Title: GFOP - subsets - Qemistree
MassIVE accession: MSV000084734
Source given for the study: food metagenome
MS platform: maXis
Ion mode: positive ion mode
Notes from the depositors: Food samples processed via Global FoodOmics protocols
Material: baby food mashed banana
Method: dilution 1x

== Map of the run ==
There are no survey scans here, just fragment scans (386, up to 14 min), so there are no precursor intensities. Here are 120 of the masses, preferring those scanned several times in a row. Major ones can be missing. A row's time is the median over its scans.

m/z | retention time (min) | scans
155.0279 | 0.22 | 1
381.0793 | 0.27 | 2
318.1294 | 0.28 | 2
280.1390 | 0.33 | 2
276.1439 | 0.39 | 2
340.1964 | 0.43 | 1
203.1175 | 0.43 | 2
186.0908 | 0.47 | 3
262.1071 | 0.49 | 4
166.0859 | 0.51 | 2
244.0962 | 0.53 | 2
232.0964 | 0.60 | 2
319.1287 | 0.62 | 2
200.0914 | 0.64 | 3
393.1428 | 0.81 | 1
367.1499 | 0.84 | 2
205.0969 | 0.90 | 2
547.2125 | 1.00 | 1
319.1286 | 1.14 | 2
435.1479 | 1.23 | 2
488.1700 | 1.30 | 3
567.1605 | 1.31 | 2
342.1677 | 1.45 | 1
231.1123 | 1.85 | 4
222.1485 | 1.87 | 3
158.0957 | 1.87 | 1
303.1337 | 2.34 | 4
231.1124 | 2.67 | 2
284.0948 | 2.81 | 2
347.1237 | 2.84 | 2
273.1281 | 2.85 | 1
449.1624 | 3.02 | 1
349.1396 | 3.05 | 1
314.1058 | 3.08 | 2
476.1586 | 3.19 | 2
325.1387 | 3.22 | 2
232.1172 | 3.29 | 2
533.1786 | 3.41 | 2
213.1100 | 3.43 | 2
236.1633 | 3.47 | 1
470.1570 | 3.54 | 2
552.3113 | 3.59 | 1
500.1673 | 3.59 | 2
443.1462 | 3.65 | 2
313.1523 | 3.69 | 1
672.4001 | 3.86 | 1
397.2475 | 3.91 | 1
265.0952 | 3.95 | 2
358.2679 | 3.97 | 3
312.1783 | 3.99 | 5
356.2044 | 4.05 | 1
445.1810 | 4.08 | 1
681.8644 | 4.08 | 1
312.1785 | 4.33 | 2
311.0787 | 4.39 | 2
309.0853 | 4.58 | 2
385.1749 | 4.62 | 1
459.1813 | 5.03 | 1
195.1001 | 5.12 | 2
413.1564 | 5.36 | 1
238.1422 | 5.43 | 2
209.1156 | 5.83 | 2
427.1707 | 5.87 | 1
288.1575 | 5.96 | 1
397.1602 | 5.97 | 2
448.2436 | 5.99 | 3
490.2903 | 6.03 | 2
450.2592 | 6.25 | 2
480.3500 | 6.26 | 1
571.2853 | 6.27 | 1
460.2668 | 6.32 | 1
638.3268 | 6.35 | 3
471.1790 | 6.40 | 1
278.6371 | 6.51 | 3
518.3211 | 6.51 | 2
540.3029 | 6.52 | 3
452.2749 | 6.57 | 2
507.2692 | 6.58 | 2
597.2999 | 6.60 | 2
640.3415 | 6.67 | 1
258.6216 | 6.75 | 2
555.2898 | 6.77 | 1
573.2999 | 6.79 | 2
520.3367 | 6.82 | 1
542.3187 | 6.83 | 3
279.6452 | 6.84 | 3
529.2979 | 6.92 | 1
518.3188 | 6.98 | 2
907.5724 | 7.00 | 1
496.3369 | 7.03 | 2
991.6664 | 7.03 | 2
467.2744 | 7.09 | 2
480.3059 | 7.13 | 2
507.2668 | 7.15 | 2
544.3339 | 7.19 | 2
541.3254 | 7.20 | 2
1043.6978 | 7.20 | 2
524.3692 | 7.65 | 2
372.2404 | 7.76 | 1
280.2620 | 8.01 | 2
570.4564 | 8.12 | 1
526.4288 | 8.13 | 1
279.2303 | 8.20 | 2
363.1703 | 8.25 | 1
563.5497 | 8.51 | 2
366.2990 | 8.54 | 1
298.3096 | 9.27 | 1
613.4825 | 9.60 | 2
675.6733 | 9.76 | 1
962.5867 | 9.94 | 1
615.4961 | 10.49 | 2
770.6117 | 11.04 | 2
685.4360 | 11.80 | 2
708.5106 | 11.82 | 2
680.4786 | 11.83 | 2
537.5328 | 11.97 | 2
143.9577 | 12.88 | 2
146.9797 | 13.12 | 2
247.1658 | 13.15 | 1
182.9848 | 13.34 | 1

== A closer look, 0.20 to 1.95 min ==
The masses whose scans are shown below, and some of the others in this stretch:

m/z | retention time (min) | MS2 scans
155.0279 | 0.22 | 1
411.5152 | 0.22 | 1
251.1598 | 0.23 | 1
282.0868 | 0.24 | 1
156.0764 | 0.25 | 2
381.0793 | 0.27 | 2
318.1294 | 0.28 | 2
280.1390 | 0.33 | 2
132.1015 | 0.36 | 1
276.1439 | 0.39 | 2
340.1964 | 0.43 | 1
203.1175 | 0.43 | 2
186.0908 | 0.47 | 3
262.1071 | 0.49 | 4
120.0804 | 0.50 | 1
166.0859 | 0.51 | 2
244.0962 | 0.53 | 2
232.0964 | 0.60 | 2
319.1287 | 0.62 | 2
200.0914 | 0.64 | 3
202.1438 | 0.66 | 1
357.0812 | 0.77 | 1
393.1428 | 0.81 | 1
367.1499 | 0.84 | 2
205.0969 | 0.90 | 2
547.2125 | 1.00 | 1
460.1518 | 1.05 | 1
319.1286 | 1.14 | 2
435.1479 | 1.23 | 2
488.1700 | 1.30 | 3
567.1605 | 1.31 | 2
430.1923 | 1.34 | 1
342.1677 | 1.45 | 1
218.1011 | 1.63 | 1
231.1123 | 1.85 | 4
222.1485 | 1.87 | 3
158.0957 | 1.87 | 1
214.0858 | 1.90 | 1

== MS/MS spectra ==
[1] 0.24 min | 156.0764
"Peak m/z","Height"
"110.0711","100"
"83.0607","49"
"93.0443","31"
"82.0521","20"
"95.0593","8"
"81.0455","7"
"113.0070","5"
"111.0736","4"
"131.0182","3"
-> [M+H]+, C6H9N3O2, NC(Cc1cnc[nH]1)C(=O)O, histidine [level 2]. (Carboxylic acids and derivatives).
Annotated peaks:
110.0711: C5H8N3+ histidine immonium
95.0593: C5H7N2+ (loss of CH3NO2)
93.0443: C5H5N2+ (loss of CH5NO2)
83.0607: C4H7N2+ from *Cc1cnc[nH]1
81.0455: C4H5N2+ from *Cc1cnc[nH]1

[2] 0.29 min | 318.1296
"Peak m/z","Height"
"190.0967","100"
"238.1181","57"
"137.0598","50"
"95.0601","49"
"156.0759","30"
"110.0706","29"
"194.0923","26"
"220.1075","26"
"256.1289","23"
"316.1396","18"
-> C12H20N3O7+; most likely C12H19N3O7 as [M+H]+. No structure assigned. Likely class: Carboxylic acids and derivatives.
Ranked candidates for C12H19N3O7 [M+H]+:
<small>D</small>-Fructose-<small>L</small>-histidine, O=C(O)C(Cc1cnc[nH]1)NCC(=O)C(O)C(O)C(O)CO (0.19)
N-(1-Deoxy-1-fructosyl)histidine, O=C(O)C(Cc1c[nH]cn1)NCC1(O)OC(CO)C(O)C1O (0.12)
O=C(O)C(Cc1cnc[nH]1)NCC1(O)OCC(O)C(O)C1O (0.05)
something else (0.64)
Annotated peaks:
256.1289: C11H18N3O4+ (loss of CH2O3)
238.1181: C11H16N3O3+ (loss of CH4O4)
220.1075: C11H14N3O2+
194.0923: C9H12N3O2+
190.0967: C10H12N3O+
156.0759: C6H10N3O2+
137.0598: C8H9O2+
110.0706: C5H8N3+
95.0601: C5H7N2+

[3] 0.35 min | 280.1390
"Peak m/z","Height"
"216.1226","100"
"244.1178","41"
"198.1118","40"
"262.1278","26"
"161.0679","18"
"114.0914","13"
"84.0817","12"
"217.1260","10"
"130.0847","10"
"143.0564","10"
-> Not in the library, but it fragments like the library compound (CC(C)(C)C(N)C(=O)OCC(=O)C(O)C(O)C(O)CO) offset by -14.0157 = -CH2. Formula C11H21NO7, [M+H]+. The link is tentative.
Annotated peaks:
262.1278: C11H20NO6+ (loss of H2O)
244.1178: C11H18NO5+ (loss of 2 H2O)
216.1226: C10H18NO4+ (loss of CH2O2 + H2O)
198.1118: C10H16NO3+
130.0847: C6H12NO2+
114.0914: C6H12NO+

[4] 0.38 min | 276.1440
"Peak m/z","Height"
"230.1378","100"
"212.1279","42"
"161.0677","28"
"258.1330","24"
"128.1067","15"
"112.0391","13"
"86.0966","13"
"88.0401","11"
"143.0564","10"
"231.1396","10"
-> Composition C12H22NO6+; not identified further. Likely class: Carboxylic acids and derivatives.
Ranked candidates for C12H23NO7 [M+H-H2O]+:
CC(C)CC(NCC(=O)C(O)C(O)C(O)CO)C(=O)O (0.18)
CC(C)CC(NC(C=O)C(O)C(O)C(O)CO)C(=O)O (0.16)
something else (0.66)
Annotated peaks:
258.1330: C12H20NO5+ (loss of H2O)
230.1378: C11H20NO4+ (loss of CH2O2)
212.1279: C11H18NO3+ (loss of CH2O2 + H2O)
128.1067: C7H14NO+
112.0391: C5H6NO2+
86.0966: C5H12N+

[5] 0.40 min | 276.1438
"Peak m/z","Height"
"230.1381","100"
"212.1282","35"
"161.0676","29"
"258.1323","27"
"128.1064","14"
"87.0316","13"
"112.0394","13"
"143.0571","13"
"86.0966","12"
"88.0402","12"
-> Composition C12H22NO6+; not identified further. Likely class: Carboxylic acids and derivatives.
Ranked candidates for C12H23NO7 [M+H-H2O]+:
CC(C)CC(NCC(=O)C(O)C(O)C(O)CO)C(=O)O (0.18)
CC(C)CC(NC(C=O)C(O)C(O)C(O)CO)C(=O)O (0.16)
something else (0.66)
Annotated peaks:
258.1323: C12H20NO5+ (loss of H2O)
230.1381: C11H20NO4+ (loss of CH2O2)
212.1282: C11H18NO3+ (loss of CH2O2 + H2O)
128.1064: C7H14NO+
112.0394: C5H6NO2+
86.0966: C5H12N+

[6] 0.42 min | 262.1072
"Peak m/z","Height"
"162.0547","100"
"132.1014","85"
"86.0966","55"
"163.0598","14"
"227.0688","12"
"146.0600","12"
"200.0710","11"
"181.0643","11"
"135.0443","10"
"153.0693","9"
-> C14H16NO4+; most likely C14H15NO4 as [M+H]+. No structure assigned.
Ranked candidates for C14H15NO4 [M+H]+:
OCc1ccc(C2NCCc3cc(O)c(O)cc32)o1 (0.28)
O=C(O)C(NCc1ccc(CO)o1)c1ccccc1 (0.16)
Oc1ccc2c3c1OC1C(O)CCC4(O)N(C2)CC314 (0.04)
something else (0.52)
Annotated peaks:
227.0688: C14H11O3+ (loss of H2O + NH3)
200.0710: C12H10NO2+ (loss of C2H6O2)
181.0643: C13H9O+
162.0547: C9H8NO2+
153.0693: C12H9+
146.0600: C9H8NO+
135.0443: C8H7O2+

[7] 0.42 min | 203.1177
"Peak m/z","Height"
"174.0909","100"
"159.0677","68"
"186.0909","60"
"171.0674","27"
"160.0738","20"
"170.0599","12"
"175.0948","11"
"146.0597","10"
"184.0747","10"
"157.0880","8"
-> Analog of Tetrahydroharmine (COc1ccc2c3c([nH]c2c1)C(C)NCC3); mass difference -14.0157, -CH2. Likely C12H14N2O, observed as [M+H]+. Reads as one CH2 fewer (demethylated form or lower homolog). The scaffold is a hypothesis.
Annotated peaks:
186.0909: C12H12NO+ (loss of NH3)
174.0909: C11H12NO+ (loss of CH3N)
171.0674: C11H9NO+•
159.0677: C10H9NO+•
146.0597: C9H8NO+ (loss of C3H7N)

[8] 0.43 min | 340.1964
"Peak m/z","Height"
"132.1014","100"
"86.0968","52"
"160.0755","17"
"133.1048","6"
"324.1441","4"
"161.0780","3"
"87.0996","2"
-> Formula candidates: C14H30NO8+ 0.15. Fragments with one fitting formula: 86.0968 C5H12N+. Often a marker: 86.0968 (leucine or isoleucine immonium); isomers are possible.

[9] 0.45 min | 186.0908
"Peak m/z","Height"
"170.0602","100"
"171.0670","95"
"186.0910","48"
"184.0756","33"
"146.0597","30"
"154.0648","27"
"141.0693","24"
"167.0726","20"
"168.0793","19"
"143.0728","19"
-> Elutes with scan 7, and the two masses fit one molecule, C12H14N2O, as [M+H]+ there and [M+H-NH3]+ here. So this ion is probably C12H12NO+.
Annotated peaks:
186.0910: C12H12NO+ (precursor)
171.0670: C11H9NO+•
170.0602: C11H8NO+ (loss of CH4)
168.0793: C12H10N+ (loss of H2O)
167.0726: C12H9N+•
154.0648: C11H8N+ (loss of CH4O)
146.0597: C9H8NO+ (loss of C3H4)
143.0728: C10H9N+•
141.0693: C11H9+ (loss of CH3NO)

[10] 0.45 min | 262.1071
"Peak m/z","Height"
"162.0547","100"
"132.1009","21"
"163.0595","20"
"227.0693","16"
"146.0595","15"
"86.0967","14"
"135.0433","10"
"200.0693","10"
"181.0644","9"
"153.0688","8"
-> Composition C14H16NO4+; not identified further.
Annotated peaks:
227.0693: C14H11O3+ (loss of H2O + NH3)
200.0693: C12H10NO2+ (loss of C2H6O2)
181.0644: C13H9O+
162.0547: C9H8NO2+
153.0688: C12H9+
146.0595: C9H8NO+
135.0433: C8H7O2+

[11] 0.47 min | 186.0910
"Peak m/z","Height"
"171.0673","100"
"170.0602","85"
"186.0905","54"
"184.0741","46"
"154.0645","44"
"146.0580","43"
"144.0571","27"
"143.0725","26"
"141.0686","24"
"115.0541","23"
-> Elutes with scan 7, and the two masses fit one molecule, C12H14N2O, as [M+H]+ there and [M+H-NH3]+ here. The ion is then C12H12NO+.
Annotated peaks:
186.0905: C12H12NO+ (precursor)
171.0673: C11H9NO+•
170.0602: C11H8NO+ (loss of CH4)
154.0645: C11H8N+ (loss of CH4O)
144.0571: C10H8O+•
143.0725: C10H9N+•
141.0686: C11H9+ (loss of CH3NO)
115.0541: C9H7+ (loss of C3H5NO)

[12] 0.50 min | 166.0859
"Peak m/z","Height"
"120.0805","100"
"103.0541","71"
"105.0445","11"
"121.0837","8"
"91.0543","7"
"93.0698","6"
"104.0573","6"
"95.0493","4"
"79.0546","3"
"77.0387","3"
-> [M+H]+ of Phenylalanine (C9H11NO2); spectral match. NC(Cc1ccccc1)C(=O)O. Compound class: Carboxylic acids and derivatives.
Annotated peaks:
120.0805: C8H10N+ phenylalanine immonium
103.0541: C8H7+ (loss of CH5NO2)
95.0493: C6H7O+ (loss of C3H5NO)
93.0698: C7H9+ from *Cc1ccccc1
91.0543: C7H7+ benzyl/tropylium
79.0546: C6H7+ from *c1ccccc1

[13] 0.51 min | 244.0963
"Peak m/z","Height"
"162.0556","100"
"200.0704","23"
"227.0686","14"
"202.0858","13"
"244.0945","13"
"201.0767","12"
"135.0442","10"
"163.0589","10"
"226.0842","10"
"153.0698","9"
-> Comes out with scan 6, and together they fit one molecule, C14H15NO4, as [M+H]+ there and [M+H-H2O]+ here. So this ion is probably C14H14NO3+.

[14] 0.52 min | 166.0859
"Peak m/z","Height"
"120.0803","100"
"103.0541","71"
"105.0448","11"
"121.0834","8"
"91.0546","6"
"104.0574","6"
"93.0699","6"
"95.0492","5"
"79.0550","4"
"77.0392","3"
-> [M+H]+, C9H11NO2, NC(Cc1ccccc1)C(=O)O, Phenylalanine [level 2] Stereochemistry is not determined. Belongs to Organic acids and derivatives > Carboxylic acids and derivatives.
Annotated peaks:
120.0803: C8H10N+ phenylalanine immonium
103.0541: C8H7+ (loss of CH5NO2)
95.0492: C6H7O+ (loss of C3H5NO)
93.0699: C7H9+ from *Cc1ccccc1
91.0546: C7H7+ benzyl/tropylium
79.0550: C6H7+ from *c1ccccc1

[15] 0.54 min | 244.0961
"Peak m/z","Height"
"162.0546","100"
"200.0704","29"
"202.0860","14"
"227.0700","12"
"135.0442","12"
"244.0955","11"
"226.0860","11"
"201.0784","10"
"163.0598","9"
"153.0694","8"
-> Appears at about the same time as scan 6, and together they fit one molecule, C14H15NO4, as [M+H]+ there and [M+H-H2O]+ here. The ion is then C14H14NO3+.
Annotated peaks:
244.0955: C14H14NO3+ (precursor)
227.0700: C14H11O3+ (loss of NH3)
226.0860: C14H12NO2+ (loss of H2O)
202.0860: C12H12NO2+ (loss of C2H2O)
200.0704: C12H10NO2+ (loss of C2H4O)
162.0546: C9H8NO2+ (loss of C5H6O)
153.0694: C12H9+ (loss of C2H5NO3)
135.0442: C8H7O2+

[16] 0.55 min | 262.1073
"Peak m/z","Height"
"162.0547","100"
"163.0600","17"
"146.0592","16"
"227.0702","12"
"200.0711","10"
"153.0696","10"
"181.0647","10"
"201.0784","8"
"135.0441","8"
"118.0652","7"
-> Composition C14H16NO4+; not identified further.
Annotated peaks:
227.0702: C14H11O3+ (loss of H2O + NH3)
181.0647: C13H9O+
162.0547: C9H8NO2+
153.0696: C12H9+
146.0592: C9H8NO+
135.0441: C8H7O2+
118.0652: C8H8N+

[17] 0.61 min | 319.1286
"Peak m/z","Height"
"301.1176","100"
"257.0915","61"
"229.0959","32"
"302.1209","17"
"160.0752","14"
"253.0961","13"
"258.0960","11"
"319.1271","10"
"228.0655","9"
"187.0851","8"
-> C16H19N2O5+; most likely C16H18N2O5 as [M+H]+. No structure assigned.
Annotated peaks:
319.1271: C16H19N2O5+ (precursor)
301.1176: C16H17N2O4+ (loss of H2O)
257.0915: C14H13N2O3+ (loss of C2H6O2)
253.0961: C15H13N2O2+
229.0959: C13H13N2O2+ (loss of C3H6O3)
228.0655: C13H10NO3+ (loss of C3H9NO2)
187.0851: C11H11N2O+
160.0752: C10H10NO+

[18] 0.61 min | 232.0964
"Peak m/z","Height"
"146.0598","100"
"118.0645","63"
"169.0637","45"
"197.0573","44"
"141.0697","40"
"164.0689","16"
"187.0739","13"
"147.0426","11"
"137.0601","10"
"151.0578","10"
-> Tentatively 1-(furan-2-yl)-1,2,3,4-tetrahydroisoquinoline-6,7-diol, Oc1cc2c(cc1O)C(c1ccco1)NCC2 or a related isomer (C13H13NO3, [M+H]+). Likely class: Tetrahydroisoquinolines.
Ranked candidates for C13H13NO3 [M+H]+:
1-(furan-2-yl)-1,2,3,4-tetrahydroisoquinoline-6,7-diol, Oc1cc2c(cc1O)C(c1ccco1)NCC2 (0.34)
something else (0.66)
Annotated peaks:
197.0573: C13H9O2+ (loss of H2O + NH3)
187.0739: C12H11O2+ (loss of CH3NO)
169.0637: C12H9O+ (loss of CH5NO2)
164.0689: C9H10NO2+ (loss of C4H4O)
147.0426: C9H7O2+ (loss of C4H7NO)
146.0598: C9H8NO+ (loss of C4H6O2)
141.0697: C11H9+ (loss of C2H5NO3)
137.0601: C8H9O2+ (loss of C5H5NO)
118.0645: C8H8N+

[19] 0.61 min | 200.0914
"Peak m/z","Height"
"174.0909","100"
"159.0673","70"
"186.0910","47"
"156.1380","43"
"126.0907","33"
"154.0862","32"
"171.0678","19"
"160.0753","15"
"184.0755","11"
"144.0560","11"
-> Composition C9H14NO4+; not identified further. This scan alone may not settle the call. Much of the strong signal is not assigned to this ion.

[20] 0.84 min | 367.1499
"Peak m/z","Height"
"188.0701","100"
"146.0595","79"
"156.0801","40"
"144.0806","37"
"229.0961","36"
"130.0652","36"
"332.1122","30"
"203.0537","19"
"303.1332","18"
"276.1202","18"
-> C17H22N2O7, [M+H]+: 1-beta-D-Glucopyranosyl-L-tryptophan or an isomer (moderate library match). NC(Cc1cn(C2OC(CO)C(O)C(O)C2O)c2ccccc12)C(=O)O. Belongs to Nucleosides, nucleotides, and analogues / Nucleoside and nucleotide analogues.
Annotated peaks:
332.1122: C17H18NO6+ (loss of H2O + NH3)
303.1332: C16H19N2O4+ (loss of CH2O2 + H2O)
276.1202: C15H18NO4+ (loss of C2H5NO3)
229.0961: C13H13N2O2+
188.0701: C11H10NO2+
156.0801: C11H10N+
146.0595: C9H8NO+
144.0806: C10H10N+
130.0652: C9H8N+

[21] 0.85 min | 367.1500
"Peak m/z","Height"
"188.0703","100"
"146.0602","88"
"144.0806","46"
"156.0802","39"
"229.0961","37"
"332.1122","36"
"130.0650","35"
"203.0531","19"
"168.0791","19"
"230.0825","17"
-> Tentative: 1-beta-D-Glucopyranosyl-L-tryptophan (C17H22N2O7, [M+H]+), c1c(CC(N)C(=O)O)c2ccccc2n1C1OC(CO)C(O)C(O)C1O, or a close isomer. Compound class: Nucleoside and nucleotide analogues.
Annotated peaks:
332.1122: C17H18NO6+ (loss of H2O + NH3)
230.0825: C16H10N2+•
229.0961: C13H13N2O2+
188.0703: C11H10NO2+
168.0791: C12H10N+
156.0802: C11H10N+
146.0602: C9H8NO+
144.0806: C10H10N+
130.0650: C9H8N+

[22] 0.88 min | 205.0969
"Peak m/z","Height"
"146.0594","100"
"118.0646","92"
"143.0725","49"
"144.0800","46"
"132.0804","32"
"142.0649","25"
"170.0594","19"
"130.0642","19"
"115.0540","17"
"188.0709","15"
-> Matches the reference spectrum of Tryptophan. Formula C11H12N2O2, ion [M+H]+, structure NC(Cc1c[nH]c2ccccc12)C(=O)O. Isomers are not excluded. Class: Indoles and derivatives.
Annotated peaks:
188.0709: C11H10NO2+ (loss of NH3)
170.0594: C11H8NO+ (loss of H2O + NH3)
146.0594: C9H8NO+ (loss of C2H5NO)
144.0800: C10H10N+ (loss of CH3NO2)
143.0725: C10H9N+•
142.0649: C10H8N+ (loss of CH5NO2)
132.0804: C9H10N+ from *Cc1c[nH]c2ccccc12
130.0642: C9H8N+ indolylmethyl (quinolinium)
118.0646: C8H8N+ from *c1c[nH]c2ccccc12
115.0540: C9H7+ (loss of C2H6N2O2)

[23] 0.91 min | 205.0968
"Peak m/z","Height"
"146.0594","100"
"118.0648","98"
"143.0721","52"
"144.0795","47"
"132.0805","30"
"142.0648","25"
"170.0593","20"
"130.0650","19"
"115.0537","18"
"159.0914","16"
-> Level 2: Tryptophan | C11H12N2O2 | [M+H]+ | c1ccc2c(CC(N)C(=O)O)c[nH]c2c1 Isomers are not excluded. (Indoles and derivatives).
Annotated peaks:
170.0593: C11H8NO+ (loss of H2O + NH3)
159.0914: C10H11N2+ tryptophan immonium
146.0594: C9H8NO+ (loss of C2H5NO)
144.0795: C10H10N+ (loss of CH3NO2)
143.0721: C10H9N+•
142.0648: C10H8N+ (loss of CH5NO2)
132.0805: C9H10N+ from *Cc1c[nH]c2ccccc12
130.0650: C9H8N+ indolylmethyl (quinolinium)
118.0648: C8H8N+ from *c1c[nH]c2ccccc12
115.0537: C9H7+ (loss of C2H6N2O2)

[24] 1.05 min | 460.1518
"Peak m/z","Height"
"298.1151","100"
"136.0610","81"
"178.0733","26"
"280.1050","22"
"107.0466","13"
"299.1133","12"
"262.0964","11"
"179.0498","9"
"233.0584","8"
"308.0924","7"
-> C17H26N5O8S+; most likely C17H25N5O8S as [M+H]+. No structure assigned.
Ranked candidates for C17H25N5O8S [M+H]+:
CSCC1OC(n2cnc3c(NCC(=O)C(O)C(O)C(O)CO)ncnc32)C(O)C1O (in silico) (0.20)
something else (0.80)
Annotated peaks:
308.0924: C15H18NO4S+
178.0733: C9H10N2O2+•
136.0610: C5H6N5+
107.0466: C5H5N3+•

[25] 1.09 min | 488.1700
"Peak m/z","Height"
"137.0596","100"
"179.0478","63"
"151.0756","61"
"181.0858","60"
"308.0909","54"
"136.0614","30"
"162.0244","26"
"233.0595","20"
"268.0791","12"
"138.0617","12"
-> C20H30N3O9S+; most likely C20H29N3O9S as [M+H]+. No structure assigned. Likely class: Carboxylic acids and derivatives.
Ranked candidates for C20H29N3O9S [M+H]+:
COc1cc(C(CCO)SCC(NC(=O)CCC(N)C(=O)O)C(=O)NCC(=O)O)ccc1O (in silico) (0.18)
COc1cc(CC(CO)SCC(NC(=O)CCC(N)C(=O)O)C(=O)NCC(=O)O)ccc1O (0.06)
something else (0.76)
Annotated peaks:
181.0858: C10H13O3+
162.0244: C8H6N2S+•
151.0756: C9H11O2+
137.0596: C8H9O2+
136.0614: C7H8N2O+•

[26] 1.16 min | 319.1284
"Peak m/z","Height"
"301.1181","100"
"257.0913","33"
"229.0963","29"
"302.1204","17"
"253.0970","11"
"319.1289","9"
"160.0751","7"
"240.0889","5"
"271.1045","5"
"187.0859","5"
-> C16H19N2O5+; most likely C16H18N2O5 as [M+H]+. No structure assigned.
Annotated peaks:
319.1289: C16H19N2O5+ (precursor)
301.1181: C16H17N2O4+ (loss of H2O)
271.1045: C15H15N2O3+ (loss of CH4O2)
257.0913: C14H13N2O3+ (loss of C2H6O2)
253.0970: C15H13N2O2+
229.0963: C13H13N2O2+ (loss of C3H6O3)
187.0859: C11H11N2O+
160.0751: C10H10NO+

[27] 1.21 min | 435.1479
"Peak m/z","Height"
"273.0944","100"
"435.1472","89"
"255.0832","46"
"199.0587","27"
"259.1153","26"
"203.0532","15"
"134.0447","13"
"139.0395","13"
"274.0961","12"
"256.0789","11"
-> C16H28NaO12+; most likely C16H28O12 as [M+Na]+. No structure assigned.
Annotated peaks:
435.1472: C16H28NaO12+ (precursor)
255.0832: C10H16NaO6+
203.0532: C8H11O6+
199.0587: C9H11O5+

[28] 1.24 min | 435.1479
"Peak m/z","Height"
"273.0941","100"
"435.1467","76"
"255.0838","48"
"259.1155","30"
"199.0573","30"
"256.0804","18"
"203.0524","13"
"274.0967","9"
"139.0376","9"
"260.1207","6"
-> C16H28NaO12+; most likely C16H28O12 as [M+Na]+. No structure assigned.
Annotated peaks:
435.1467: C16H28NaO12+ (precursor)
273.0941: C10H18NaO7+
255.0838: C10H16NaO6+
203.0524: C6H12NaO6+
199.0573: C7H12NaO5+
139.0376: C7H7O3+

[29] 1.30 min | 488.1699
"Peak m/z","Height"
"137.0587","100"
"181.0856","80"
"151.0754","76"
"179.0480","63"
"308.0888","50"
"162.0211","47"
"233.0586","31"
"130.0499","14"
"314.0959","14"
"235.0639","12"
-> C20H30N3O9S+; most likely C20H29N3O9S as [M+H]+. No structure assigned. Likely class: Carboxylic acids and derivatives.
Ranked candidates for C20H29N3O9S [M+H]+:
COc1cc(C(CCO)SCC(NC(=O)CCC(N)C(=O)O)C(=O)NCC(=O)O)ccc1O (in silico) (0.18)
COc1cc(CC(CO)SCC(NC(=O)CCC(N)C(=O)O)C(=O)NCC(=O)O)ccc1O (0.06)
something else (0.76)
Annotated peaks:
314.0959: C12H16N3O7+
235.0639: C9H15O5S+
181.0856: C10H13O3+
162.0211: C5H8NO3S+
151.0754: C9H11O2+
137.0587: C8H9O2+
130.0499: C5H8NO3+

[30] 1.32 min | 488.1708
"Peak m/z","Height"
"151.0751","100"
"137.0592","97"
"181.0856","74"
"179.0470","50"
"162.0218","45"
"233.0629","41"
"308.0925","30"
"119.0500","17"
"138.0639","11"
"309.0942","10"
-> C20H30N3O9S+; most likely C20H29N3O9S as [M+H]+. No structure assigned. Likely class: Carboxylic acids and derivatives.
Ranked candidates for C20H29N3O9S [M+H]+:
COc1cc(C(CCO)SCC(NC(=O)CCC(N)C(=O)O)C(=O)NCC(=O)O)ccc1O (in silico) (0.18)
COc1cc(CC(CO)SCC(NC(=O)CCC(N)C(=O)O)C(=O)NCC(=O)O)ccc1O (0.06)
something else (0.76)
Annotated peaks:
181.0856: C10H13O3+
162.0218: C5H8NO3S+
151.0751: C9H11O2+
137.0592: C8H9O2+

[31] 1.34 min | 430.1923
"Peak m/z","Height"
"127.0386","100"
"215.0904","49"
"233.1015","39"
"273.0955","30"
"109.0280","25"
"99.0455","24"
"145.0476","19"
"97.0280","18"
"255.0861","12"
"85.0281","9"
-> C16H32NO12+; most likely C16H28O12 as [M+NH4]+. No structure assigned. Likely class: Organooxygen compounds.
Ranked candidates for C16H28O12 [M+NH4]+:
CC(C)C(=O)OCC1OC(OC2OC(CO)C(O)C(O)C2O)C(O)C(O)C1O (0.12)
CC(C)C(=O)OC1C(OC2OC(CO)C(O)C(O)C2O)OC(CO)C(O)C1O (0.10)
CC(C)C(=O)OCC1(OC2OC(CO)C(O)C(O)C2O)OC(CO)C(O)C1O (0.08)
CC(C)C(=O)OC1C(CO)OC(OC2(CO)OC(CO)C(O)C2O)C(O)C1O (0.08)
CCCC(=O)OCC1OC(OC2(CO)OC(CO)C(O)C2O)C(O)C(O)C1O (0.08)
something else (0.54)
Annotated peaks:
233.1015: C10H17O6+
215.0904: C10H15O5+
127.0386: C6H7O3+
109.0280: C6H5O2+
97.0280: C5H5O2+
85.0281: C4H5O2+

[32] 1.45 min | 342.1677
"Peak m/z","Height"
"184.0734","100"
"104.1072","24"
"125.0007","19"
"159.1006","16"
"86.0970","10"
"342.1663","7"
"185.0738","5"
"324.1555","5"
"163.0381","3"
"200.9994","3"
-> Tentatively the lipid LPC 5:0 (C13H28NO7P, [M+H]+).
Annotated peaks:
342.1663: C13H29NO7P+ (precursor)
324.1555: C13H27NO6P+ (loss of H2O)
184.0734: C5H15NO4P+
159.1006: C8H15O3+
104.1072: C5H14NO+
86.0970: C5H12N+

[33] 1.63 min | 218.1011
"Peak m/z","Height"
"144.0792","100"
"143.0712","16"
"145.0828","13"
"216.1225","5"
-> Best ion formula, uncertain: C13H16NS+.
Annotated peaks:
144.0792: C10H10N+ (loss of C3H6S)
143.0712: C10H9N+•

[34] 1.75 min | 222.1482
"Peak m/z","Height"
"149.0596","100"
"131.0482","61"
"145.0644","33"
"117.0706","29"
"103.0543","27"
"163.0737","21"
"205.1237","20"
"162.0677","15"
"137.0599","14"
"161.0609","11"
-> Composition C13H20NO2+; not identified further. Likely class: Tetrahydroisoquinolines.
Annotated peaks:
163.0737: C10H11O2+ (loss of C3H9N)
162.0677: C10H10O2+•
149.0596: C9H9O2+ (loss of C4H11N)
145.0644: C10H9O+
137.0599: C8H9O2+ (loss of C5H11N)
103.0543: C8H7+

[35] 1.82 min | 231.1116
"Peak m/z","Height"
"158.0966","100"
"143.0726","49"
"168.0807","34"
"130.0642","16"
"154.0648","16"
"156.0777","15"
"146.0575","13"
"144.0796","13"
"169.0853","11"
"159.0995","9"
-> Neutral formula C13H14N2O2 ([M+H]+); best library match Tetrahydroharman-3-carboxylic acid, SMILES CC1NC(C(=O)O)Cc2c1[nH]c1ccccc21. Stereochemistry is not determined. Class: Harmala alkaloids.
Annotated peaks:
168.0807: C12H10N+ (loss of CH5NO2)
158.0966: C11H12N+ (loss of C2H3NO2)
154.0648: C11H8N+ (loss of C2H7NO2)
144.0796: C10H10N+ (loss of C3H5NO2)
143.0726: C10H9N+•
130.0642: C9H8N+ indolylmethyl (quinolinium)

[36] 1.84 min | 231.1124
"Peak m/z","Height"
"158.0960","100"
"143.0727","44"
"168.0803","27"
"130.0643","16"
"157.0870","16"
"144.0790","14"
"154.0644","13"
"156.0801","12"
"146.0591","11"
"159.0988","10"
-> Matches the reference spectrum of Tetrahydroharman-3-carboxylic acid. Formula C13H14N2O2, ion [M+H]+, structure CC1NC(C(=O)O)Cc2c1[nH]c1ccccc21. (Alkaloids and derivatives > Harmala alkaloids).
Annotated peaks:
168.0803: C12H10N+ (loss of CH5NO2)
158.0960: C11H12N+ (loss of C2H3NO2)
157.0870: C11H11N+•
156.0801: C11H10N+ (loss of C2H5NO2)
154.0644: C11H8N+ (loss of C2H7NO2)
146.0591: C9H8NO+ (loss of C4H7NO)
143.0727: C10H9N+•
130.0643: C9H8N+ indolylmethyl (quinolinium)

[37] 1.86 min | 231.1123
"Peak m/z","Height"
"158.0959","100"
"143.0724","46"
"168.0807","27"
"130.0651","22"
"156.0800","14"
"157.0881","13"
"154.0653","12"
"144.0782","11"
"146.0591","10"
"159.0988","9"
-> Tetrahydroharman-3-carboxylic acid, C13H14N2O2, [M+H]+, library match (level 2). SMILES c12[nH]c3ccccc3c1CC(C(=O)O)NC2C. (Harmala alkaloids).
Annotated peaks:
168.0807: C12H10N+ (loss of CH5NO2)
158.0959: C11H12N+ (loss of C2H3NO2)
157.0881: C11H11N+•
156.0800: C11H10N+ (loss of C2H5NO2)
154.0653: C11H8N+ (loss of C2H7NO2)
146.0591: C9H8NO+ (loss of C4H7NO)
143.0724: C10H9N+•
130.0651: C9H8N+ indolylmethyl (quinolinium)

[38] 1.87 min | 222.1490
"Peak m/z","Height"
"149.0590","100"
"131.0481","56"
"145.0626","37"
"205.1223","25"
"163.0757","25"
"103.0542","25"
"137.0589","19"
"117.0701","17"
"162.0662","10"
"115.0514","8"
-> Composition C13H20NO2+; not identified further. Likely class: Tetrahydroisoquinolines.
Annotated peaks:
205.1223: C13H17O2+ (loss of NH3)
163.0757: C10H11O2+ (loss of C3H9N)
149.0590: C9H9O2+ (loss of C4H11N)
137.0589: C8H9O2+ (loss of C5H11N)
117.0701: C9H9+
103.0542: C8H7+

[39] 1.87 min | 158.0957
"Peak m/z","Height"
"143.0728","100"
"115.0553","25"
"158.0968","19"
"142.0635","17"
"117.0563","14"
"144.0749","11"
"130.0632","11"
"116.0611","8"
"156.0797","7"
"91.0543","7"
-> Composition C11H12N+; not identified further. May be an in-source fragment.
Annotated peaks:
158.0968: C11H12N+ (precursor)
143.0728: C10H9N+•
142.0635: C10H8N+ (loss of CH4)
117.0563: C8H7N+•
91.0543: C7H7+ (loss of C4H5N)

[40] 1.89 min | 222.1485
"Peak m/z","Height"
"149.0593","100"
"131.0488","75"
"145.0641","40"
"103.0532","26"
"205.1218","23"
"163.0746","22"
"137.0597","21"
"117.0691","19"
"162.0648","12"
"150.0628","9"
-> Composition C13H20NO2+; not identified further. Likely class: Tetrahydroisoquinolines.
Annotated peaks:
205.1218: C13H17O2+ (loss of NH3)
163.0746: C10H11O2+ (loss of C3H9N)
149.0593: C9H9O2+ (loss of C4H11N)
145.0641: C10H9O+
137.0597: C8H9O2+ (loss of C5H11N)
117.0691: C9H9+
103.0532: C8H7+

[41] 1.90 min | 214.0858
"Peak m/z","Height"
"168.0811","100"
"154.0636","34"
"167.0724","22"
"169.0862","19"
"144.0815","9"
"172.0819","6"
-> Appears at about the same time as scan 35, and the two masses fit one molecule, C13H14N2O2, as [M+H]+ there and [M+H-NH3]+ here. So this ion is probably C13H12NO2+.
Ranked candidates for C13H11NO2 [M+H]+:
5-(1H-indol-3-yl)penta-2,4-dienoic acid, O=C(O)C=CC=Cc1c[nH]c2ccccc12 (0.07)
2-(3H-pyrrolo[1,2-a]indol-3-yl)acetic acid, O=C(O)CC1C=Cn2c1cc1ccccc12 (0.05)
something else (0.88)
Annotated peaks:
168.0811: C12H10N+ (loss of CH2O2)
167.0724: C12H9N+•
154.0636: C11H8N+ (loss of C2H4O2)

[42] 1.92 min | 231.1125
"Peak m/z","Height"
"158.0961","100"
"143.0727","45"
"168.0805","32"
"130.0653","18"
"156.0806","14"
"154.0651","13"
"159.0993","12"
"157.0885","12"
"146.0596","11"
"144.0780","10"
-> Level 2: Tetrahydroharman-3-carboxylic acid | C13H14N2O2 | [M+H]+ | c1cccc2[nH]c3c(c12)CC(C(=O)O)NC3C Regioisomers cannot be ruled out by MS2. Belongs to Alkaloids and derivatives > Harmala alkaloids.
Annotated peaks:
168.0805: C12H10N+ (loss of CH5NO2)
158.0961: C11H12N+ (loss of C2H3NO2)
157.0885: C11H11N+•
156.0806: C11H10N+ (loss of C2H5NO2)
154.0651: C11H8N+ (loss of C2H7NO2)
146.0596: C9H8NO+ (loss of C4H7NO)
143.0727: C10H9N+•
130.0653: C9H8N+ indolylmethyl (quinolinium)

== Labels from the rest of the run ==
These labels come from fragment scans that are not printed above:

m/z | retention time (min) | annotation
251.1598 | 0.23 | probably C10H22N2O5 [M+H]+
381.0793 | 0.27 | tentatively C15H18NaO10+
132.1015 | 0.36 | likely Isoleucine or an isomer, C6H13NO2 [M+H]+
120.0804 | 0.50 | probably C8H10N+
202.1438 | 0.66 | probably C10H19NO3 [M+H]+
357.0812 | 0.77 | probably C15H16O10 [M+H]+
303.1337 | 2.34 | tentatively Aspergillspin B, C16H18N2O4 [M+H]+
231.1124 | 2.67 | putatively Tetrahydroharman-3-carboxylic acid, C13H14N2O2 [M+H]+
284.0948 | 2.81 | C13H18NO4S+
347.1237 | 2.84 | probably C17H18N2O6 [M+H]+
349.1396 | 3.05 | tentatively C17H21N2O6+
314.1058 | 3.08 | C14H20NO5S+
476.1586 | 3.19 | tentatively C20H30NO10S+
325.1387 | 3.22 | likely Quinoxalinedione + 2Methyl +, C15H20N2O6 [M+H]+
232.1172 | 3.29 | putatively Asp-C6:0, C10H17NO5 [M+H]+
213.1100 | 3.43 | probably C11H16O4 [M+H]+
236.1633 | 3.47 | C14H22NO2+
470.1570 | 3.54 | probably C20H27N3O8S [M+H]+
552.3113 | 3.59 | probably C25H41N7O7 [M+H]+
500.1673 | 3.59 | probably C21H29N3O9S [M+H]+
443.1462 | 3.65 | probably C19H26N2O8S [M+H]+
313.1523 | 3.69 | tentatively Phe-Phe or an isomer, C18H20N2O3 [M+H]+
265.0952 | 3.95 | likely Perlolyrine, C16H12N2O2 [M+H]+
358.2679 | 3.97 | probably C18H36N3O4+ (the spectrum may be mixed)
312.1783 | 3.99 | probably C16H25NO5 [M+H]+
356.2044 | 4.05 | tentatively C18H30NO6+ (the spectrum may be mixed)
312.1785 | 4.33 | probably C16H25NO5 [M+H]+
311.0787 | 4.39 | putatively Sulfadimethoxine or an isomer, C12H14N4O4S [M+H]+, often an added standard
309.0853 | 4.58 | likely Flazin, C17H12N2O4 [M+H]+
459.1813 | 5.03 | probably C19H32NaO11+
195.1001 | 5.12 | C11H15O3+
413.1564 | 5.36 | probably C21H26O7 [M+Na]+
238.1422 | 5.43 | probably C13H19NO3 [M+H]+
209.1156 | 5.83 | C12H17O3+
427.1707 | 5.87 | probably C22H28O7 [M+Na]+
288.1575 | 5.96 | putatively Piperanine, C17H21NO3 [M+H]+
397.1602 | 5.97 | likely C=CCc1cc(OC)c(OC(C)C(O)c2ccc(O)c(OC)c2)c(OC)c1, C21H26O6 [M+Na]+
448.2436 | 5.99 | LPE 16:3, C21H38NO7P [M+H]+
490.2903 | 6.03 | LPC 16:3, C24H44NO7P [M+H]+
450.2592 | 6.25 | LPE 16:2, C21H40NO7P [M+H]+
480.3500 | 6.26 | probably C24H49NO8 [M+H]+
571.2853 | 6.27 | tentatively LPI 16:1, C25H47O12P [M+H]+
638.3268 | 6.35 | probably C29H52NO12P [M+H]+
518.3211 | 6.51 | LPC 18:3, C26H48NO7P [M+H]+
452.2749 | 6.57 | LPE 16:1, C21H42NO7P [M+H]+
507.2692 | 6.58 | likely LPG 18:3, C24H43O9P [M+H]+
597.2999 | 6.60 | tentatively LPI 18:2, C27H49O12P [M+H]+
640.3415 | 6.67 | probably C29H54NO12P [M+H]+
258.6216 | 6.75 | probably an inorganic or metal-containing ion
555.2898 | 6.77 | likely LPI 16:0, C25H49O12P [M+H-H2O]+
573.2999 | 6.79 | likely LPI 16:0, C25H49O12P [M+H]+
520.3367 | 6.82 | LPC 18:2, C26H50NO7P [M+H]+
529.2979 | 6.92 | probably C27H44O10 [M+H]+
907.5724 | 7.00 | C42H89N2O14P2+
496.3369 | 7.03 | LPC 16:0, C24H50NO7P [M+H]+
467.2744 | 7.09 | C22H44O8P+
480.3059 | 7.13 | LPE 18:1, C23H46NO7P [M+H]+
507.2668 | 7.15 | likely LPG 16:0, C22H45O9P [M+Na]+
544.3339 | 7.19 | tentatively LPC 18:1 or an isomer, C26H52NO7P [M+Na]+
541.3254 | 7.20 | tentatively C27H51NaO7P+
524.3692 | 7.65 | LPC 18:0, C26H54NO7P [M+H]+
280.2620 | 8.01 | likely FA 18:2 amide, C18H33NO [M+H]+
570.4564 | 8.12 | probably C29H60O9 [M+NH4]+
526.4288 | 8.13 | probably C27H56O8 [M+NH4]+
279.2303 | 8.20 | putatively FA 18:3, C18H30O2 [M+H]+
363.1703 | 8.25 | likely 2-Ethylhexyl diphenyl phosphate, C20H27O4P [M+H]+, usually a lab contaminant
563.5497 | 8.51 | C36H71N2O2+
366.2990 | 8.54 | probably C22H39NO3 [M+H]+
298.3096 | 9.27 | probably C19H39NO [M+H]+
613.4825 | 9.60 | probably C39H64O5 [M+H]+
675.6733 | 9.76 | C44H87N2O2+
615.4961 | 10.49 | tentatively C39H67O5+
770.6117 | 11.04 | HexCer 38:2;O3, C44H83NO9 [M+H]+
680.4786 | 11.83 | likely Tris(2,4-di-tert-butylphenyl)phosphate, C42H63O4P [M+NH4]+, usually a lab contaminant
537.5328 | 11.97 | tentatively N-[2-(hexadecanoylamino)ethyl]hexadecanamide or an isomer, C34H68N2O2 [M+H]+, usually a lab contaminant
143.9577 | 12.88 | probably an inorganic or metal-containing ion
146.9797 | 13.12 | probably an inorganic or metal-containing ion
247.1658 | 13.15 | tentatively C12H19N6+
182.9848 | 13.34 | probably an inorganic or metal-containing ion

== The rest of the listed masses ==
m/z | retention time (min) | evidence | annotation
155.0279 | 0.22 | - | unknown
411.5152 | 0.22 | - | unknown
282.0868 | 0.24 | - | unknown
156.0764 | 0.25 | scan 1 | putatively histidine, C6H9N3O2 [M+H]+
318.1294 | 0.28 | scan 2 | probably C12H19N3O7 [M+H]+
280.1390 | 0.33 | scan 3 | probably C11H21NO7 [M+H]+
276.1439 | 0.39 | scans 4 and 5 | C12H22NO6+
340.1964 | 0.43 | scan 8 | unknown
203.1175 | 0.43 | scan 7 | probably C12H14N2O [M+H]+
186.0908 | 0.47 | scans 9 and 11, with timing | probably [M+H-NH3]+ of the molecule that gives 203.1175 (C12H14N2O)
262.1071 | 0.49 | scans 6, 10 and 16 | probably C14H15NO4 [M+H]+
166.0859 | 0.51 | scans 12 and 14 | putatively Phenylalanine, C9H11NO2 [M+H]+
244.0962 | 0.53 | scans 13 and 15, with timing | probably [M+H-H2O]+ of the molecule that gives 262.1071 (C14H15NO4)
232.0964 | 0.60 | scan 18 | tentatively 1-(furan-2-yl)-1,2,3,4-tetrahydroisoquinoline-6,7-diol or an isomer, C13H13NO3 [M+H]+
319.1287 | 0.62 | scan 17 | probably C16H18N2O5 [M+H]+
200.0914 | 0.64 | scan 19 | probably C9H14NO4+ (the spectrum may be mixed)
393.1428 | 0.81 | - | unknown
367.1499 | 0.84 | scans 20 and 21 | tentatively 1-beta-D-Glucopyranosyl-L-tryptophan or an isomer, C17H22N2O7 [M+H]+
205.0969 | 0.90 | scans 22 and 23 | putatively Tryptophan, C11H12N2O2 [M+H]+
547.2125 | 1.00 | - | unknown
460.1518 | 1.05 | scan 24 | probably C17H25N5O8S [M+H]+
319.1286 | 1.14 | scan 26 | probably C16H18N2O5 [M+H]+
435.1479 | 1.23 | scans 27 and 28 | probably C16H28O12 [M+Na]+
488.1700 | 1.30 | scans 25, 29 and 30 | probably C20H29N3O9S [M+H]+
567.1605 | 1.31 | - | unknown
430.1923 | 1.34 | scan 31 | probably C16H28O12 [M+NH4]+
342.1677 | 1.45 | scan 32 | tentatively LPC 5:0, C13H28NO7P [M+H]+, often an added standard
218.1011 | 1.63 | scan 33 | tentatively C13H16NS+
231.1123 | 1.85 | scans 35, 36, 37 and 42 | putatively Tetrahydroharman-3-carboxylic acid, C13H14N2O2 [M+H]+
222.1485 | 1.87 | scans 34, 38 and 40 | C13H20NO2+
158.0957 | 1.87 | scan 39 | C11H12N+
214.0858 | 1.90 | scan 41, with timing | probably [M+H-NH3]+ of the molecule that gives 231.1123 (putatively Tetrahydroharman-3-carboxylic acid)
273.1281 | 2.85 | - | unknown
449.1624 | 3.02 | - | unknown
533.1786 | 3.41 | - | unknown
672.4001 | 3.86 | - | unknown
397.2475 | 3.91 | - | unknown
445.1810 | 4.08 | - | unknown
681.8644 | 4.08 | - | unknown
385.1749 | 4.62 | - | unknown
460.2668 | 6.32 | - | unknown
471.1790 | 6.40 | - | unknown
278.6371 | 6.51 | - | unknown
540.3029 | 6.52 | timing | probably [M+Na]+ of the molecule that gives 518.3211 (LPC 18:3)
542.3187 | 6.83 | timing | probably [M+Na]+ of the molecule that gives 520.3367 (LPC 18:2)
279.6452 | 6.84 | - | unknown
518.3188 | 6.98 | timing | probably [M+Na]+ of the molecule that gives 496.3369 (LPC 16:0)
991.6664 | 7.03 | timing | probably [2M+H]+ of the molecule that gives 496.3369 (LPC 16:0)
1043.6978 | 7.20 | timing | probably [2M+H]+ of the molecule that gives 544.3339 (tentatively LPC 18:1 or an isomer)
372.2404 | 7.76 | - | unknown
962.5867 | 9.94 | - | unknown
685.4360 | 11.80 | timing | probably [M+Na]+ of the molecule that gives 680.4786 (likely Tris(2,4-di-tert-butylphenyl)phosphate), usually a lab contaminant
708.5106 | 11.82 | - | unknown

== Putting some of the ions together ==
- At 0.43 min, 2 masses probably come from one molecule, C12H14N2O: 203.1175 [M+H]+ and 186.0908 [M+H-NH3]+.
- At 0.49 min, 2 masses probably come from one molecule, C14H15NO4: 262.1071 [M+H]+ and 244.0962 [M+H-H2O]+.
- At 1.85 min, 2 masses probably come from one molecule, putatively Tetrahydroharman-3-carboxylic acid (C13H14N2O2): 231.1123 [M+H]+ and 214.0858 [M+H-NH3]+.
- At 6.51 min, 2 masses probably come from one molecule, LPC 18:3 (C26H48NO7P): 518.3211 [M+H]+ and 540.3029 [M+Na]+.
- At 6.82 min, 2 masses probably come from one molecule, LPC 18:2 (C26H50NO7P): 520.3367 [M+H]+ and 542.3187 [M+Na]+.
- At 7.03 min, 3 masses probably come from one molecule, LPC 16:0 (C24H50NO7P): 496.3369 [M+H]+, 518.3188 [M+Na]+ and 991.6664 [2M+H]+.
- At 7.19 min, 2 masses probably come from one molecule, tentatively LPC 18:1 or an isomer (C26H52NO7P): 544.3339 [M+Na]+ and 1043.6978 [2M+H]+.
- At 11.83 min, 2 masses probably come from one molecule, likely Tris(2,4-di-tert-butylphenyl)phosphate (C42H63O4P), usually a lab contaminant: 680.4786 [M+NH4]+ and 685.4360 [M+Na]+.